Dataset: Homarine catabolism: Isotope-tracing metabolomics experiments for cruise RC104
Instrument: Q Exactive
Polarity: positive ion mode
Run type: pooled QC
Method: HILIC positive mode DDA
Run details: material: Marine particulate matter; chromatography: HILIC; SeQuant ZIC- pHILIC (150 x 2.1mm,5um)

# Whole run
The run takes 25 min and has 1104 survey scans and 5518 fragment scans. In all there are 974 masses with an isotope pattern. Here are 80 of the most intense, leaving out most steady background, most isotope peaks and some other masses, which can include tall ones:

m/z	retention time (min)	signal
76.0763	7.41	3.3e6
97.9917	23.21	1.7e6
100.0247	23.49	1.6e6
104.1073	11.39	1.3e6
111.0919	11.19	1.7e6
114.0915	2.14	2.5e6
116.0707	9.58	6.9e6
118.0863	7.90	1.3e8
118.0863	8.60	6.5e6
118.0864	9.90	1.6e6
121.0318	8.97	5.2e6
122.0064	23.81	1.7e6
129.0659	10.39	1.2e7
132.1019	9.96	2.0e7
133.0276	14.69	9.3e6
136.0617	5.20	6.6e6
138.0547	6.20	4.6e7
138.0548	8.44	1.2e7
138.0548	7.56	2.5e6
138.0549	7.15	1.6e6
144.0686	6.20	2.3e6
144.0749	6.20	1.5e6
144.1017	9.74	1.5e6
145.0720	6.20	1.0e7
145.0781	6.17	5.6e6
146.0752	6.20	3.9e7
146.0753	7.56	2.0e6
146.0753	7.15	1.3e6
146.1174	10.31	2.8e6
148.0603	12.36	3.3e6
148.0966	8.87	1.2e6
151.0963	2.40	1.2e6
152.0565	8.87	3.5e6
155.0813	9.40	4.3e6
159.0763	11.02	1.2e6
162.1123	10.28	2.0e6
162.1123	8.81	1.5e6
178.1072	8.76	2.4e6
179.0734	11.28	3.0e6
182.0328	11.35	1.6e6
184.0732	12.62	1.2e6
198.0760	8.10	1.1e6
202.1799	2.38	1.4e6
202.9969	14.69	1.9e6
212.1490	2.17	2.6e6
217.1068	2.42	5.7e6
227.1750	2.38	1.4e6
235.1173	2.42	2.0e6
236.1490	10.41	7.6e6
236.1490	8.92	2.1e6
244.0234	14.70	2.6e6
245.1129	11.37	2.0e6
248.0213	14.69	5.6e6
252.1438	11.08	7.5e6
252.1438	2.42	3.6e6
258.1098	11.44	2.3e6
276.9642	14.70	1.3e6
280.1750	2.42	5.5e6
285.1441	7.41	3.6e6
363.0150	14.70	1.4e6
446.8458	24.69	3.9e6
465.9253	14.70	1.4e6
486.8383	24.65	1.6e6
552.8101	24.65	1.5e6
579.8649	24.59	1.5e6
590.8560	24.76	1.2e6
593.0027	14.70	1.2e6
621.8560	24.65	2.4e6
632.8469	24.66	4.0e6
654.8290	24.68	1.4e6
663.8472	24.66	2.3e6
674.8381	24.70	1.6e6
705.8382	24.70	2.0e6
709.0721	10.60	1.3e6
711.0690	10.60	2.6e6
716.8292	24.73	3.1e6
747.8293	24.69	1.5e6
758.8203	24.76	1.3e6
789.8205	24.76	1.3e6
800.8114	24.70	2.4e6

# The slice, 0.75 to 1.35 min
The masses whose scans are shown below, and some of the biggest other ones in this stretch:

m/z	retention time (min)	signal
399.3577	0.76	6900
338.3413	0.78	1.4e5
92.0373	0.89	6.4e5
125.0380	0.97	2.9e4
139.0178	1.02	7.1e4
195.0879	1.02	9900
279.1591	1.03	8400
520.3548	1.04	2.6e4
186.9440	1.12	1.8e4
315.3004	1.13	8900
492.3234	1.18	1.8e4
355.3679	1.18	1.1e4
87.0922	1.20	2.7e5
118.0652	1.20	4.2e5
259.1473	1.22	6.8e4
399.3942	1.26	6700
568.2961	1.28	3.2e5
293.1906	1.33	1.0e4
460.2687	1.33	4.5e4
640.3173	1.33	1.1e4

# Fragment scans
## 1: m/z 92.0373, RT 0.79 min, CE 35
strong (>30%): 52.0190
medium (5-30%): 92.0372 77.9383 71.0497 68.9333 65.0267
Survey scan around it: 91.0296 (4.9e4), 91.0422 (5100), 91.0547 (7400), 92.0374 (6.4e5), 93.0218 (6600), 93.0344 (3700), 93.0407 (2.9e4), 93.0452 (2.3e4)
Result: Losses from the precursor: HCN to 65.0267.

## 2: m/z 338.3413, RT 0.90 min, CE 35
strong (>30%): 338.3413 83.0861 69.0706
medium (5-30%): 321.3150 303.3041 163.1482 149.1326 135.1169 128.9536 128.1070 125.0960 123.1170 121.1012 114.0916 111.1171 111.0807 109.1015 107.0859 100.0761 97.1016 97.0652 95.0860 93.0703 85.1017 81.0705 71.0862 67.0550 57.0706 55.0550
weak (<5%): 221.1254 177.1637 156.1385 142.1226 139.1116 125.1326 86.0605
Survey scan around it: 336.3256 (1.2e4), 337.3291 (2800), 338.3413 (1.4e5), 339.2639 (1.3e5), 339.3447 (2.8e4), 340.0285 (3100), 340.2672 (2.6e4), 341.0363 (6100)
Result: Likely formula C22H43NO ([M+H]+, ion C22H44NO+). Likely class: Fatty Acyls.
Annotated peaks:
- 55.0550 C4H7+
- 57.0706 C4H9+
- 67.0550 C5H7+
- 69.0706 C5H9+
- 71.0862 C5H11+
- 81.0705 C6H9+
- 83.0861 C6H11+
- 85.1017 C6H13+
- 86.0605 C4H8NO+
- 93.0703 C7H9+
- 95.0860 C7H11+
- 97.0652 C6H9O+
- 97.1016 C7H13+
- 100.0761 C5H10NO+
- 107.0859 C8H11+
- 109.1015 C8H13+
- 111.0807 C7H11O+
- 111.1171 C8H15+
- 114.0916 C6H12NO+
- 121.1012 C9H13+
- 123.1170 C9H15+
- 125.0960 C8H13O+
- 125.1326 C9H17+
- 128.1070 C7H14NO+
- 135.1169 C10H15+
- 139.1116 C9H15O+
- 142.1226 C8H16NO+
- 149.1326 C11H17+
- 156.1385 C9H18NO+
- 163.1482 C12H19+
- 177.1637 C13H21+
- 321.3150 C22H41O+
- 338.3413 precursor

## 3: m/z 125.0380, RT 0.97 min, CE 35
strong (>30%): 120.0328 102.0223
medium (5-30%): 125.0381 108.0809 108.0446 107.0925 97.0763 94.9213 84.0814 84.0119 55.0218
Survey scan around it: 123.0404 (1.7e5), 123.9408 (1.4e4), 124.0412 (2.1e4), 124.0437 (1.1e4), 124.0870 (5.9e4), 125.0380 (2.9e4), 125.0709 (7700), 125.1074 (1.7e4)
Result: No annotation. The spectrum may be mixed.

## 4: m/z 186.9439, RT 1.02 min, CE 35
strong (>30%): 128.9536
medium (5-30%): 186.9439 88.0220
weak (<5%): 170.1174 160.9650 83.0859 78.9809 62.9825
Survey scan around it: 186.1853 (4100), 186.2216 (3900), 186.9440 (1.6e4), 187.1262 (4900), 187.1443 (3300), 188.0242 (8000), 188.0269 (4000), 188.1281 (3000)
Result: Reads as inorganic or metal-containing ion.

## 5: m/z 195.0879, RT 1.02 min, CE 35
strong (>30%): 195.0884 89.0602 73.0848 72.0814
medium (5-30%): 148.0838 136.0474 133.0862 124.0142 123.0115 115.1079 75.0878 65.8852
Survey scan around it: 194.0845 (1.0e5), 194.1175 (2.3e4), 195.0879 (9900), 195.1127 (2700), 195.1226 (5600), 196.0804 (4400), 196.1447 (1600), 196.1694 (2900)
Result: Ion formula probably C7H16NO3S+. The selected precursor is its M+1 isotope peak.

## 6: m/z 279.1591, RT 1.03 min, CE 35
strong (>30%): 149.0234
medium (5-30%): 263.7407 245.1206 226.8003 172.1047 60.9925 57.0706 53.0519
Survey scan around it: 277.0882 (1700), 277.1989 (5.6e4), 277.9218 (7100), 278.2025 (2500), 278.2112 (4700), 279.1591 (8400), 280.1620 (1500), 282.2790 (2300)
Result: Tentatively Dibutyl phthalate, CCCCOC(=O)c1ccccc1C(=O)OCCCC or a related isomer (C16H22O4, [M+H]+). Likely class: Benzene and substituted derivatives.
Annotated peaks:
- 57.0706 C4H9+
- 60.9925 CHO3+
- 149.0234 C8H5O3+

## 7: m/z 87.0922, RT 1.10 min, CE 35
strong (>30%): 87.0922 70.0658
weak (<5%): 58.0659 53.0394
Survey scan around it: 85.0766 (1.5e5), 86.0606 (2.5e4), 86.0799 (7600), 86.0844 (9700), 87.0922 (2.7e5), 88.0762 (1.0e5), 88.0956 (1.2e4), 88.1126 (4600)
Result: Likely formula C4H10N2 ([M+H]+, ion C4H11N2+).
Annotated peaks:
- 70.0658 C4H8N+
- 87.0922 precursor

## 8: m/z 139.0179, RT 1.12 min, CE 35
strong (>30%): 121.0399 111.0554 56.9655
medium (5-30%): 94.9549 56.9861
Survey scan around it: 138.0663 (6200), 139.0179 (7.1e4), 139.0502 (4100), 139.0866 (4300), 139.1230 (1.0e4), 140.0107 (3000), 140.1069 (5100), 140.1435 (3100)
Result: Reads as calcium adduct ion (CaC4H7N2O+). This scan alone may not settle the call.

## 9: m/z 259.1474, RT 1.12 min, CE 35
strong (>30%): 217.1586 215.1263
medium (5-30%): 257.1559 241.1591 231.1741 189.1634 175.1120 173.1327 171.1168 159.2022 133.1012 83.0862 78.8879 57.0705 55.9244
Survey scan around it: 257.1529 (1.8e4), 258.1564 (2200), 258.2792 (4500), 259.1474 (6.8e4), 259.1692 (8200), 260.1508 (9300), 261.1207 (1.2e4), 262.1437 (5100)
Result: Fragments with one fitting formula: 171.1168 C13H15+, 133.1012 C10H13+, 83.0862 C6H11+.

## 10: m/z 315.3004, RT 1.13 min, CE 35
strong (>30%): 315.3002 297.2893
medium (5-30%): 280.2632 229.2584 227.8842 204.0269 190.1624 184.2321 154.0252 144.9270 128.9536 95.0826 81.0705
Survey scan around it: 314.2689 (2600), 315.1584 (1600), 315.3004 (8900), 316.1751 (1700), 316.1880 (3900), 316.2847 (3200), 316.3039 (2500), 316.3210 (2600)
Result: Ion formula probably C18H39N2O2+.

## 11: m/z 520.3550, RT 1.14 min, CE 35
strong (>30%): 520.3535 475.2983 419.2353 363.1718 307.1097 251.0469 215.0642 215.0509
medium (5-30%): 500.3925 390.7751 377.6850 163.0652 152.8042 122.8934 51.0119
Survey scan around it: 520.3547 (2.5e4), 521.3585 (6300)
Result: Ion formula probably C30H51NO4P+. This scan alone may not settle the call.
Annotated peaks:
- 251.0469 C12H12O4P+
- 307.1097 C16H20O4P+
- 363.1718 C20H28O4P+
- 419.2353 C24H36O4P+
- 475.2983 C28H44O4P+
- 520.3535 precursor

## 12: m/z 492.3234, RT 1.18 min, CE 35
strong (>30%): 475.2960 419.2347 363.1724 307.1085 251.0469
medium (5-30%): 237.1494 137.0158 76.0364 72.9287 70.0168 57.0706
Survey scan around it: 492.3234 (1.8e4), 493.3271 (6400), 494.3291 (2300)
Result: Likely formula C28H43O4P ([M+NH4]+, ion C28H47NO4P+). Likely class: Organic phosphoric acids and derivatives.
Candidates for C28H43O4P [M+NH4]+, with the chance of each:
- bis(2,4-ditert-butylphenyl) hydrogen phosphate, CC(C)(C)c1ccc(OP(=O)(O)Oc2ccc(C(C)(C)C)cc2C(C)(C)C)c(C(C)(C)C)c1: 0.38
- bis(2,6-ditert-butylphenyl) hydrogen phosphate, CC(C)(C)c1cccc(C(C)(C)C)c1OP(=O)(O)Oc1c(C(C)(C)C)cccc1C(C)(C)C: 0.03
- CC(C)(C)CC(C)(C)c1ccc(OP(=O)(O)Oc2ccc(C(C)(C)CC(C)(C)C)cc2)cc1: 0.03
- other: 0.56
Annotated peaks:
- 57.0706 C4H9+
- 251.0469 C12H12O4P+
- 363.1724 C20H28O4P+
- 419.2347 C24H36O4P+

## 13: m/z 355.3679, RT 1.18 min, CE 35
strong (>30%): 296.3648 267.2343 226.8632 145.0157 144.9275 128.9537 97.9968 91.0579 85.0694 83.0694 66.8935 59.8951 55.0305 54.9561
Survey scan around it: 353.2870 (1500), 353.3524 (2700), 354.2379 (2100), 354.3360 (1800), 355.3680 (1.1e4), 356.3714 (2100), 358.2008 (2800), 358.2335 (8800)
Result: Composition C22H47N2O+; not identified further. Another ion of the same compound would help confirm this. Some main peaks are unassigned, so the spectrum may be mixed.

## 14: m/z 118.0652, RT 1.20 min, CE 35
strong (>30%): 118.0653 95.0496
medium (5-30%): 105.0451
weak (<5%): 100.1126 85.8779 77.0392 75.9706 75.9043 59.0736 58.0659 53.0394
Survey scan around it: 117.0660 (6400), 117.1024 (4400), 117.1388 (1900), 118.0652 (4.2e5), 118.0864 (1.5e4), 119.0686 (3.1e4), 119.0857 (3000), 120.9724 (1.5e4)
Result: Ion formula probably C8H8N+.

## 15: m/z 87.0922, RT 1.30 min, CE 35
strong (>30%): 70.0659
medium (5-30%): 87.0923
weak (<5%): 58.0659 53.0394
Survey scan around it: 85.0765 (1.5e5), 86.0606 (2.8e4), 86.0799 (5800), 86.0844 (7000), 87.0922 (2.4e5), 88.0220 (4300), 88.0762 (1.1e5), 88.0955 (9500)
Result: Likely formula C4H10N2 ([M+H]+, ion C4H11N2+).
Candidates for C4H10N2 [M+H]+, with the chance of each:
- 2-methylprop-1-ene-1,1-diamine, CC(C)=C(N)N: 0.11
- 1-imino-2-methylpropan-2-amine, CC(C)(N)C=N: 0.04
- but-3-ene-1,1-diamine, C=CCC(N)N: 0.04
- 2-(methylideneamino)propan-2-amine, C=NC(C)(C)N: 0.04
- pyrrolidin-3-amine, NC1CCNC1: 0.03
- other: 0.74
Annotated peaks:
- 70.0659 C4H8N+
- 87.0923 precursor

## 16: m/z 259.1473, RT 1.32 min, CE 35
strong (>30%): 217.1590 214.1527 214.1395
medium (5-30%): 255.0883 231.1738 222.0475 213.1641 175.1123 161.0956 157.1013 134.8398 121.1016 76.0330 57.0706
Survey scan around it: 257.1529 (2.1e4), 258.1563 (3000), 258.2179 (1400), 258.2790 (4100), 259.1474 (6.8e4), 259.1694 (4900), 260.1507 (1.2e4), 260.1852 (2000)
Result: Fragments with one fitting formula: 157.1013 C12H13+, 121.1016 C9H13+.

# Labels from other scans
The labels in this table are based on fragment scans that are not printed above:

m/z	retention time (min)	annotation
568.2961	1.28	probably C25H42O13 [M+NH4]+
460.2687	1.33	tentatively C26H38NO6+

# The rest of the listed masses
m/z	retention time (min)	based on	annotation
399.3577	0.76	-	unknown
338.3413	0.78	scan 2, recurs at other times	probably C22H43NO [M+H]+ (perhaps background, or a peak's tail)
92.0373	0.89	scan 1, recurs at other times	unknown (perhaps background, or a peak's tail)
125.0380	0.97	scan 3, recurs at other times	unknown (perhaps background, or a peak's tail)
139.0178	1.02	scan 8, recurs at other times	probably a calcium adduct ion (perhaps background, or a peak's tail)
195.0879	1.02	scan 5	perhaps an isotope peak of C7H16NO3S+
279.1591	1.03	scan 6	tentatively Dibutyl phthalate or an isomer, C16H22O4 [M+H]+, usually a lab contaminant
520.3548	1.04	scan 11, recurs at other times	tentatively C30H51NO4P+ (perhaps background, or a peak's tail)
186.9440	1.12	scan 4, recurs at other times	probably an inorganic or metal-containing ion (perhaps background, or a peak's tail)
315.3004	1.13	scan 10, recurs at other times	tentatively C18H39N2O2+ (perhaps background, or a peak's tail)
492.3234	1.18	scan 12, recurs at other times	probably C28H43O4P [M+NH4]+ (perhaps background, or a peak's tail)
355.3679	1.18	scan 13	probably C22H47N2O+ (the spectrum may be mixed)
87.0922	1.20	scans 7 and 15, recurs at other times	probably C4H10N2 [M+H]+ (perhaps background, or a peak's tail)
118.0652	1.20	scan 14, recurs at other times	tentatively C8H8N+ (perhaps background, or a peak's tail)
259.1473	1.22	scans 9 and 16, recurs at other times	unknown (perhaps background, or a peak's tail)
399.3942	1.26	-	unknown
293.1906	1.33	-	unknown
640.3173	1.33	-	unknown